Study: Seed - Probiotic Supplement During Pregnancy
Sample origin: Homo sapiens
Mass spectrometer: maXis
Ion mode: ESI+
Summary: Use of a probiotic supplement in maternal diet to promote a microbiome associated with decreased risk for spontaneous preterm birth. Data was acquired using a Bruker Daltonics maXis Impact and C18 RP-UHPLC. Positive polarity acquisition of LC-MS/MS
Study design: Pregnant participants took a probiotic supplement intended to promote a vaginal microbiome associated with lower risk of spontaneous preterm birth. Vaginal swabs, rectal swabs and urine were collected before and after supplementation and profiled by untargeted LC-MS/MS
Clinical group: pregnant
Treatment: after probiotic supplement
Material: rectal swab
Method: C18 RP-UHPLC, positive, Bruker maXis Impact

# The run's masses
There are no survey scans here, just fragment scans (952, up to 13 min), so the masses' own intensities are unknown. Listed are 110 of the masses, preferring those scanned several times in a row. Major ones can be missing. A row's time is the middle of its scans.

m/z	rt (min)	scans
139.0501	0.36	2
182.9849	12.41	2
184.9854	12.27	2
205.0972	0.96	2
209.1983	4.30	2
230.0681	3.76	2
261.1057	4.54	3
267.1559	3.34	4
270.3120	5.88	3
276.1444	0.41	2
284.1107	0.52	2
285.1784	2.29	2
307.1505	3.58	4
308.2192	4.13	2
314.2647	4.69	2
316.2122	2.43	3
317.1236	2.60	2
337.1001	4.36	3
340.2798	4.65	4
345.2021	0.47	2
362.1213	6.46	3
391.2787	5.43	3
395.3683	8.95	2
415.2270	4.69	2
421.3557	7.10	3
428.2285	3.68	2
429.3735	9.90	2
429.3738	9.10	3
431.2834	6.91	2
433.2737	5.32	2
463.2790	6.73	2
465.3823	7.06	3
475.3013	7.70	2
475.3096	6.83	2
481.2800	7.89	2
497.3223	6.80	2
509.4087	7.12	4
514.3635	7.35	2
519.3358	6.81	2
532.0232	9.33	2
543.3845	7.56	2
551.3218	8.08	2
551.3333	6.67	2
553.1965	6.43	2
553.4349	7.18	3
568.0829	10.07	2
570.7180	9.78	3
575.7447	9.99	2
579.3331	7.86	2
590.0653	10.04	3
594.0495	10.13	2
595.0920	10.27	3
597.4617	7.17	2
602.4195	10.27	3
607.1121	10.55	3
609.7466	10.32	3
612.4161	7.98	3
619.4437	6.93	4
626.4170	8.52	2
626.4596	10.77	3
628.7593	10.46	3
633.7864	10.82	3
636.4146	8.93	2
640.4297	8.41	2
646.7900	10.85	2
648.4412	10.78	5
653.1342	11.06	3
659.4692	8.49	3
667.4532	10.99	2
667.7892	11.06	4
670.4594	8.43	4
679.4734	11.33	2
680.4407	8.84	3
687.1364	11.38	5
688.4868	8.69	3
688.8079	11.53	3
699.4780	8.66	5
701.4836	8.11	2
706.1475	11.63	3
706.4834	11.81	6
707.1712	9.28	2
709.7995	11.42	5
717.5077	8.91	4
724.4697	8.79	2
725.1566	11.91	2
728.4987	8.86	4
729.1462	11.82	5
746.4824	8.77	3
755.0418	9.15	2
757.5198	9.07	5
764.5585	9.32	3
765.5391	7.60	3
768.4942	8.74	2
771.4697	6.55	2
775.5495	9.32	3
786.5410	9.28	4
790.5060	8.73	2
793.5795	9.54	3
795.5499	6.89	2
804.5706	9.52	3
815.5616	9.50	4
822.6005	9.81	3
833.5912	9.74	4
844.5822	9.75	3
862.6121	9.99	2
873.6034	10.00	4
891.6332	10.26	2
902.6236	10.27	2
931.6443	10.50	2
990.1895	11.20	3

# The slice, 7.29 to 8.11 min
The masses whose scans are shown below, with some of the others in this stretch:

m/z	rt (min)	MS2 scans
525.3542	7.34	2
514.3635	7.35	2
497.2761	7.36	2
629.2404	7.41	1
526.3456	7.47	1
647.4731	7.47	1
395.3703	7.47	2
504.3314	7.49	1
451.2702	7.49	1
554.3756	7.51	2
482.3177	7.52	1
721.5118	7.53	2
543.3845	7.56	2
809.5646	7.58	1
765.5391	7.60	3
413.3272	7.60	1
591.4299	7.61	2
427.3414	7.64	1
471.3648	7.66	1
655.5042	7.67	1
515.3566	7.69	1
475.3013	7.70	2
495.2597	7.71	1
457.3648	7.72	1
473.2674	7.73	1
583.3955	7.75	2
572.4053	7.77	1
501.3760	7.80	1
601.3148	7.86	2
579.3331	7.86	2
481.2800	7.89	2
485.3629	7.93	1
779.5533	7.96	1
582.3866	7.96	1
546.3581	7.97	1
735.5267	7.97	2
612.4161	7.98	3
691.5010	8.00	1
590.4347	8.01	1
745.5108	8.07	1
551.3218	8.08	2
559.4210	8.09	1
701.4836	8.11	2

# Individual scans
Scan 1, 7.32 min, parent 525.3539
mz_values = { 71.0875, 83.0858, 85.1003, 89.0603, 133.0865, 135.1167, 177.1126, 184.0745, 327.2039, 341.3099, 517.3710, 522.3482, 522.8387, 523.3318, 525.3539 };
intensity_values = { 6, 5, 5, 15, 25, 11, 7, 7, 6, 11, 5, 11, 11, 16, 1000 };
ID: Low-mass fragments fit 89.0603 C4H9O2+, 85.1003 C6H13+, 83.0858 C6H11+. Formula: undetermined. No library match.

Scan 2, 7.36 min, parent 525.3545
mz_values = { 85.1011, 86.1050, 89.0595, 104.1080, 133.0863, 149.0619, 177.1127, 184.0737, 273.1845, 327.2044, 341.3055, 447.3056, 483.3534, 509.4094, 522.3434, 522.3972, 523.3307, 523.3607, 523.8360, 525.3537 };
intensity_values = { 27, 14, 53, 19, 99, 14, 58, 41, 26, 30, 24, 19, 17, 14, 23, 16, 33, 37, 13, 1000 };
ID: Losses from the precursor: C6H6 to 447.3056. Low-mass fragments fit 104.1080 C5H14NO+, 89.0595 C4H9O2+, 85.1011 C6H13+. Formula candidates: C28H49N2O7+, score 0.11. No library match.

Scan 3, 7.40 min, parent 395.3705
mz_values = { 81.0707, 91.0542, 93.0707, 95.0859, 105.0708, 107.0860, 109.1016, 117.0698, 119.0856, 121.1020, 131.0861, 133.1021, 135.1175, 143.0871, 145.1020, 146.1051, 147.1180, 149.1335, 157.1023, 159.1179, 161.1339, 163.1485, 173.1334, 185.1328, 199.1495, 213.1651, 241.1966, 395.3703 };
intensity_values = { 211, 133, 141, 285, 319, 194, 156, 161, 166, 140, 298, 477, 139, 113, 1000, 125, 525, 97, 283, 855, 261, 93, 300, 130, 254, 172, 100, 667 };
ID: Ion formula probably C29H47+. Estimated probability 0.88.
Candidates, with the chance of each:
  Ikshusterol, CCC(CCC(C)C1CCC2C3C(O)C=C4CC(O)CCC4(C)C3CCC12C)C(C)C as [M+H-2H2O]+: 0.19
  Stigmast-4-ene-3,6-diol, CCC(CCC(C)C1CCC2C3CC(O)C4=CC(O)CCC4(C)C3CCC12C)C(C)C as [M+H-2H2O]+: 0.04
  CCC(CCC(C)C1CCC2C3C=CC4=CC=CCC4(C)C3CCC12C)C(C)C as [M+H]+: 0.04
  none of these: 0.73
Fragment ions:
  81.0707 C6H9+
  91.0542 C7H7+
  93.0707 C7H9+
  95.0859 C7H11+
  105.0708 C8H9+
  107.0860 C8H11+
  109.1016 C8H13+
  117.0698 C9H9+
  119.0856 C9H11+
  121.1020 C9H13+
  131.0861 C10H11+
  133.1021 C10H13+
  135.1175 C10H15+
  143.0871 C11H11+
  145.1020 C11H13+
  147.1180 C11H15+
  149.1335 C11H17+
  157.1023 C12H13+
  159.1179 C12H15+
  161.1339 C12H17+
  163.1485 C12H19+
  173.1334 C13H17+
  185.1328 C14H17+
  199.1495 C15H19+
  213.1651 C16H21+
  241.1966 C18H25+
  395.3703 C29H47+ precursor

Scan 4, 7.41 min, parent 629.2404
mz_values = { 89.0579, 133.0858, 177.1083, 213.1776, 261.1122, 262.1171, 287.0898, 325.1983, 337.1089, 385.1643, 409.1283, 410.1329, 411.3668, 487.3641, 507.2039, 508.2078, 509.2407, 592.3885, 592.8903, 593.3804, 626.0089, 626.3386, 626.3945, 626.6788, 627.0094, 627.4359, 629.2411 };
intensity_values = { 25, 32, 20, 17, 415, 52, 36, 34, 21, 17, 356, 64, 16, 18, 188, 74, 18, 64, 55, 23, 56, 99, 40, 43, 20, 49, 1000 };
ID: Low-mass fragments fit 89.0579 C4H9O2+. Formula candidates: C36H37O10+, score 0.15. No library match.

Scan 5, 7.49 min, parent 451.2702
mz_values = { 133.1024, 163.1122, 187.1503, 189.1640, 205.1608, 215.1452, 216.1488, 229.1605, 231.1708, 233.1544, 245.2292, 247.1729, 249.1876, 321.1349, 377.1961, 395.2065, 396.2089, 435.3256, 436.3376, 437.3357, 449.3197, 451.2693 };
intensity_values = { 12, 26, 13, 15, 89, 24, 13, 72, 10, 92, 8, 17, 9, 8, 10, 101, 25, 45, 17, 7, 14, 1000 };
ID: Tentatively Laserpitin, CC=C(C)C(=O)OC1CC(C)(O)C(=O)C(OC(=O)C(C)=CC)C2(C)CCC(O)(C(C)C)C12 (C25H38O7, [M+H]+). This scan alone may not settle the call. Estimated probability 0.59.
Candidates for C25H38O7 [M+H]+, with the chance of each:
  Laserpitin, CC=C(C)C(=O)OC1CC(C)(O)C(=O)C(OC(=O)C(C)=CC)C2(C)CCC(O)(C(C)C)C12: 0.59
  none of these: 0.41
Fragment ions:
  133.1024 C10H13+
  163.1122 C11H15O+
  187.1503 C14H19+
  189.1640 C14H21+
  205.1608 C14H21O+
  215.1452 C15H19O+
  229.1605 C16H21O+
  233.1544 C15H21O2+
  245.2292 C18H29+
  249.1876 C16H25O2+
  321.1349 C17H21O6+
  377.1961 C21H29O6+ (C4H10O lost)
  395.2065 C21H31O7+ (C4H8 lost)
  451.2693 C25H39O7+ precursor

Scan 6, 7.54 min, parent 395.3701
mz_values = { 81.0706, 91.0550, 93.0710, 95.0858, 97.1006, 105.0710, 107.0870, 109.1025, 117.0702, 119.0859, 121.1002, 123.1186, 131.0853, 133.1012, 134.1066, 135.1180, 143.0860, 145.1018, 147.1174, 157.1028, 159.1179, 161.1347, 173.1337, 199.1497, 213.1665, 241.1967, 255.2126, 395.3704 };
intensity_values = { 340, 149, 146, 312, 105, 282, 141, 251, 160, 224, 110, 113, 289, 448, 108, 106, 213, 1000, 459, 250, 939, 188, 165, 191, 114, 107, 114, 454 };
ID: Likely formula C29H50O2 ([M+H-2H2O]+, ion C29H47+). Estimated probability 0.90.
Fragment ions:
  81.0706 C6H9+
  91.0550 C7H7+
  93.0710 C7H9+
  95.0858 C7H11+
  97.1006 C7H13+
  105.0710 C8H9+
  107.0870 C8H11+
  109.1025 C8H13+
  117.0702 C9H9+
  119.0859 C9H11+
  121.1002 C9H13+
  123.1186 C9H15+
  131.0853 C10H11+
  133.1012 C10H13+
  135.1180 C10H15+
  143.0860 C11H11+
  145.1018 C11H13+
  147.1174 C11H15+
  157.1028 C12H13+
  159.1179 C12H15+
  173.1337 C13H17+
  199.1497 C15H19+
  241.1967 C18H25+
  255.2126 C19H27+
  395.3704 C29H47+ precursor

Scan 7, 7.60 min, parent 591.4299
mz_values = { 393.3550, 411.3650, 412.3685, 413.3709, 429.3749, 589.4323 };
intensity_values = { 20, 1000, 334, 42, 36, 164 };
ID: Ion formula probably C35H59O7+. This scan alone may not settle the call. Estimated probability 0.65.
Candidates for C35H58O7 [M+H]+, with the chance of each:
  CCC(CCC(C)C1CCC2C3C(=O)C=C4CC(OC5OC(CO)C(O)C(O)C5O)CCC4(C)C3CCC12C)C(C)C: 0.24
  none of these: 0.76
Fragment ions:
  411.3650 C29H47O+

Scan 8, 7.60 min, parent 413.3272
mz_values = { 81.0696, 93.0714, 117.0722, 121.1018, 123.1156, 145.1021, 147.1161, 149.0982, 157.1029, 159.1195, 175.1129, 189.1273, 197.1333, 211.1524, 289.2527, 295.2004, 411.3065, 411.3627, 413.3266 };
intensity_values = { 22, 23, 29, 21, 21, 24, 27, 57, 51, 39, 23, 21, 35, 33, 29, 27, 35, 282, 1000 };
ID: Low-mass fragments fit 121.1018 C9H13+, 93.0714 C7H9+. Formula: undetermined. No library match.

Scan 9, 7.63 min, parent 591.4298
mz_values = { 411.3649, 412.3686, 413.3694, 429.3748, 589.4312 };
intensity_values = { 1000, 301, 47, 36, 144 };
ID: Ion formula probably C35H59O7+. This scan alone may not settle the call. Estimated probability 0.66.
Candidates for C35H58O7 [M+H]+, with the chance of each:
  CCC(CCC(C)C1CCC2C3C(=O)C=C4CC(OC5OC(CO)C(O)C(O)C5O)CCC4(C)C3CCC12C)C(C)C: 0.28
  none of these: 0.72
Fragment ions:
  411.3649 C29H47O+

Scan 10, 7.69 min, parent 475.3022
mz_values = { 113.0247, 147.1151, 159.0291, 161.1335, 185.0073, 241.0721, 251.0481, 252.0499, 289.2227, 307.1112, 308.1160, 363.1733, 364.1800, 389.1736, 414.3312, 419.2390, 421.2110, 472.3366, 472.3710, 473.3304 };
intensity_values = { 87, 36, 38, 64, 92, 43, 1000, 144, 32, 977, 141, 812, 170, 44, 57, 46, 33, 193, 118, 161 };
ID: Ion formula C28H44O4P+; adduct and structure open. Estimated probability 0.96. Likely class: Organic phosphoric acids and derivatives. This scan alone may not settle the call.
Fragment ions:
  161.1335 C12H17+
  307.1112 C16H20O4P+
  363.1733 C20H28O4P+
  419.2390 C24H36O4P+ (C4H8 lost)

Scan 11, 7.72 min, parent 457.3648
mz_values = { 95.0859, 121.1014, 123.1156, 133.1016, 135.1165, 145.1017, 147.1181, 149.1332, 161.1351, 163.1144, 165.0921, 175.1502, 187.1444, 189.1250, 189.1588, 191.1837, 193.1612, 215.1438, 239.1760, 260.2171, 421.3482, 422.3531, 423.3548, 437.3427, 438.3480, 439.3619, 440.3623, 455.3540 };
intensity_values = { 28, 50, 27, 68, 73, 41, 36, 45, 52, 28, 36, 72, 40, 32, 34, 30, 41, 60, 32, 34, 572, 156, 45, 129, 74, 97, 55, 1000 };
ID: Ion formula probably C30H49O3+. This scan alone may not settle the call.

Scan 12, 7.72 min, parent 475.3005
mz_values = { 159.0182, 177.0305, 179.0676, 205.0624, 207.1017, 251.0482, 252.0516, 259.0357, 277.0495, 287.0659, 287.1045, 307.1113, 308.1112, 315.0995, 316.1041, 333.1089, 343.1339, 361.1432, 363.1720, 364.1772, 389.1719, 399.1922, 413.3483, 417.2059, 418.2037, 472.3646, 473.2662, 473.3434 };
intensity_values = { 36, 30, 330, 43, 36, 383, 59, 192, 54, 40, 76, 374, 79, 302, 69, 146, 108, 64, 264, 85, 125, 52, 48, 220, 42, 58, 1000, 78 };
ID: Ion formula probably C28H44O4P+. This scan alone may not settle the call. Much of the strong signal is not assigned to this ion.

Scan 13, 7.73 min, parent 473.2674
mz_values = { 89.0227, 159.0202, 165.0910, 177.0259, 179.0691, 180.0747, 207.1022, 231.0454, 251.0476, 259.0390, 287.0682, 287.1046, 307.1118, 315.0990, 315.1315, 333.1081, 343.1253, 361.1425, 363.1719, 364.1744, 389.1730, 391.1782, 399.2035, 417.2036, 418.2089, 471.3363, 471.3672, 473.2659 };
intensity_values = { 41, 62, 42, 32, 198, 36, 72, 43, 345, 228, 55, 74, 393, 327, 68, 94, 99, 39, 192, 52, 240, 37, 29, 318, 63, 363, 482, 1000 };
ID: Losses from the precursor: C4H8 to 417.2036. Low-mass fragments fit 89.0227 C3H5O3+. Formula: undetermined. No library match.

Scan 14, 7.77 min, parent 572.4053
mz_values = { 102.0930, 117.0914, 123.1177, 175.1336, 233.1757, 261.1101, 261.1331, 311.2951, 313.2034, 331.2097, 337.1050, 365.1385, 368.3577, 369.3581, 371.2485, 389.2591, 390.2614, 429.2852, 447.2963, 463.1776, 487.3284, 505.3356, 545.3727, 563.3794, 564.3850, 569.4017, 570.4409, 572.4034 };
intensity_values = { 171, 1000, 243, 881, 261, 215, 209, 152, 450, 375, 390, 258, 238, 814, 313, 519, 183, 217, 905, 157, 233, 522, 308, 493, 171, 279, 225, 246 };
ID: Low-mass fragments fit 123.1177 C9H15+, 102.0930 C5H12NO+. Formula: undetermined. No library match.

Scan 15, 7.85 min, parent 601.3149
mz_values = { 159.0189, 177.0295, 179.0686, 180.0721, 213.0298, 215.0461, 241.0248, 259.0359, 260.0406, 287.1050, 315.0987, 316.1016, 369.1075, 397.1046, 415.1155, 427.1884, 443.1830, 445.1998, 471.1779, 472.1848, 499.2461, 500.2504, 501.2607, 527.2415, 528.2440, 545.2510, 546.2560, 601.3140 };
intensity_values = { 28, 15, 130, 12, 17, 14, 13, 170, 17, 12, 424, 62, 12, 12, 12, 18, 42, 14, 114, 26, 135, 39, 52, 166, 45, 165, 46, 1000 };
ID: Likely formula C28H51O10P ([M+Na]+, ion C28H51NaO10P+). This scan alone may not settle the call. Estimated probability 0.75.
Fragment ions:
  427.1884 C19H33NaO7P+
  443.1830 C19H33NaO8P+
  471.1779 C20H33NaO9P+
  527.2415 C24H41NaO9P+ (C4H10O lost)
  545.2510 C24H43NaO10P+ (C4H8 lost)
  601.3140 C28H51NaO10P+ precursor

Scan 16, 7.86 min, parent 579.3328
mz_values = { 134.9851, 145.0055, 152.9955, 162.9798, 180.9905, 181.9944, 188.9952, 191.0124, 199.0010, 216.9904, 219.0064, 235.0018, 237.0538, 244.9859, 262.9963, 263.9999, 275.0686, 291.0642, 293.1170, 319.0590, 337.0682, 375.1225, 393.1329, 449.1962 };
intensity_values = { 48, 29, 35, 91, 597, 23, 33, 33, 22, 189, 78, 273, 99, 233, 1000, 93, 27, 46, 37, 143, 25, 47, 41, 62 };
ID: Comes out with scan 15, and the two masses fit one molecule, C28H51O10P, as [M+Na]+ there and [M+H]+ here. So this ion is probably C28H52O10P+.
Candidates for C28H51O10P [M+H]+, with the chance of each:
  CCCCOC(=O)CC(C(=O)OCCCC)P(=O)(OCCCC)C(CC(=O)OCCCC)C(=O)OCCCC (in silico): 0.10
  none of these: 0.90
Fragment ions:
  134.9851 C3H4O4P+
  162.9798 C4H4O5P+
  180.9905 C4H6O6P+
  216.9904 C7H6O6P+
  244.9859 C8H6O7P+
  393.1329 C16H26O9P+
  449.1962 C20H34O9P+

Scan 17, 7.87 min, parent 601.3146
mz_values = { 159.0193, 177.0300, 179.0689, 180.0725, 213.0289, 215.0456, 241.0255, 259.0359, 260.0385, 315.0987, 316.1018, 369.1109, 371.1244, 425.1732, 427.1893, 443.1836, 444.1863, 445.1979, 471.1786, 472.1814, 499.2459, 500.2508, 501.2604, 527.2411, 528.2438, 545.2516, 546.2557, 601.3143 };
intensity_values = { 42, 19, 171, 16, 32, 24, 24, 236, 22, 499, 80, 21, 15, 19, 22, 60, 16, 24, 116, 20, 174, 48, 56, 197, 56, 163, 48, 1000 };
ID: Ion formula probably C28H51NaO10P+. This scan alone may not settle the call. Estimated probability 0.78.
Fragment ions:
  369.1109 C15H23NaO7P+
  443.1836 C19H33NaO8P+
  471.1786 C20H33NaO9P+
  527.2411 C24H41NaO9P+ (C4H10O lost)
  545.2516 C24H43NaO10P+ (C4H8 lost)
  601.3143 C28H51NaO10P+ precursor

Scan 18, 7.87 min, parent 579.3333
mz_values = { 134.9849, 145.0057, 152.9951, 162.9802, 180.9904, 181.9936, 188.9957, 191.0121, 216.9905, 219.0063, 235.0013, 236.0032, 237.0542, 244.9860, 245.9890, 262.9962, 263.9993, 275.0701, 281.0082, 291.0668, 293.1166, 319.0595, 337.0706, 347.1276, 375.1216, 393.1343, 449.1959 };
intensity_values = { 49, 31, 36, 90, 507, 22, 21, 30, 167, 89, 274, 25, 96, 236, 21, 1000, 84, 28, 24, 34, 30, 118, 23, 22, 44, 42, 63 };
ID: Comes out with scan 15, and together they fit one molecule, C28H51O10P, as [M+Na]+ there and [M+H]+ here. So this ion is probably C28H52O10P+.
Candidates for C28H51O10P [M+H]+, with the chance of each:
  CCCCOC(=O)CC(C(=O)OCCCC)P(=O)(OCCCC)C(CC(=O)OCCCC)C(=O)OCCCC (in silico): 0.10
  none of these: 0.90
Fragment ions:
  134.9849 C3H4O4P+
  162.9802 C4H4O5P+
  180.9904 C4H6O6P+
  216.9905 C7H6O6P+
  244.9860 C8H6O7P+
  393.1343 C16H26O9P+
  449.1959 C20H34O9P+

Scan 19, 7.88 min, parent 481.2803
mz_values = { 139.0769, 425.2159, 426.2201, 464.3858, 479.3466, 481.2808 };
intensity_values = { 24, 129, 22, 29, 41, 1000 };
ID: Likely formula C24H42O8 ([M+Na]+, ion C24H42NaO8+). Another ion of the same compound would help confirm this. Estimated probability 0.77.
Fragment ions:
  139.0769 C8H11O2+
  425.2159 C20H34NaO8+ (C4H8 lost)
  481.2808 C24H42NaO8+ precursor

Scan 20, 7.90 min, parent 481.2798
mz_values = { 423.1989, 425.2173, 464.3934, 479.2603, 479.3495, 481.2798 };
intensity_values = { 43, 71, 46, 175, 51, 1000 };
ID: Ion formula probably C24H42NaO8+. Another ion of the same compound would help confirm this.

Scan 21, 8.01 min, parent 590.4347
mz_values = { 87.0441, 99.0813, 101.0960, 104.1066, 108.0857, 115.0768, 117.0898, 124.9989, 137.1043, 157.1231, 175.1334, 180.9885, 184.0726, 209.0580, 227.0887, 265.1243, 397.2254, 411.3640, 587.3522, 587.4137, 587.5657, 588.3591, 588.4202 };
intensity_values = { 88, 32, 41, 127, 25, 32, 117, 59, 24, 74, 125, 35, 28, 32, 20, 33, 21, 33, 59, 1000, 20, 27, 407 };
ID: Low-mass fragments fit 104.1066 C5H14NO+, 87.0441 C4H7O2+. Formula: undetermined. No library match.

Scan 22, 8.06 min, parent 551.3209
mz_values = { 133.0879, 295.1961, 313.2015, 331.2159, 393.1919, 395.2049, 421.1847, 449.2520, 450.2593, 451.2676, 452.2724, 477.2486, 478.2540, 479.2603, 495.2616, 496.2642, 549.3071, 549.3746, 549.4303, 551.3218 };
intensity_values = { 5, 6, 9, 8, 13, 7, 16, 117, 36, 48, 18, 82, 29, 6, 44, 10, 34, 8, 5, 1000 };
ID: Losses from the precursor: C4H8 to 495.2616. Formula candidates: C30H47O9+, score 0.30. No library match.

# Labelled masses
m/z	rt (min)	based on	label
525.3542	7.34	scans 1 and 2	not assigned
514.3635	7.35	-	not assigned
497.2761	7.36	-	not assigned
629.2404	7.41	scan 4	not assigned
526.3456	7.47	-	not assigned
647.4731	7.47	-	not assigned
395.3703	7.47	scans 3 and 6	probably C29H50O2 [M+H-2H2O]+
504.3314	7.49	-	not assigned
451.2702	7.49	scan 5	tentatively Laserpitin, C25H38O7 [M+H]+
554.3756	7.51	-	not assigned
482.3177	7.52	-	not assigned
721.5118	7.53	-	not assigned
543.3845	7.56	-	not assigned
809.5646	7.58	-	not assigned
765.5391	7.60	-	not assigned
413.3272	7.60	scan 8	not assigned
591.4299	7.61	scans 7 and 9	tentatively C35H59O7+
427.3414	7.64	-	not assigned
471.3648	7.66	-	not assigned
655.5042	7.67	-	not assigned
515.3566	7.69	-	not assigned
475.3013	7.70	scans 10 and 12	probably C28H44O4P+
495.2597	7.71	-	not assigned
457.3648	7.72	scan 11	tentatively C30H49O3+
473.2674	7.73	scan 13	not assigned
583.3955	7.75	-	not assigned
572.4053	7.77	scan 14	not assigned
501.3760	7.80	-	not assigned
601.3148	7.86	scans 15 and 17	probably C28H51O10P [M+Na]+
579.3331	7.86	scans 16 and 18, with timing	probably [M+H]+ of the molecule that gives 601.3148 (C28H51O10P)
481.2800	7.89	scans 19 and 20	probably C24H42O8 [M+Na]+
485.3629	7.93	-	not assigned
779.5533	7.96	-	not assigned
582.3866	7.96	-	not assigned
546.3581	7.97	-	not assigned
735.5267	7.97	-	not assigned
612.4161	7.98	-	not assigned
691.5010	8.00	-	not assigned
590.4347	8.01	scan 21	not assigned
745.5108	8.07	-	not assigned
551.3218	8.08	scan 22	not assigned
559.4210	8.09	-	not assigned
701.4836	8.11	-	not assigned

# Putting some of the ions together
- At 7.86 min, 2 masses probably come from one molecule, C28H51O10P: 601.3148 [M+Na]+ and 579.3331 [M+H]+.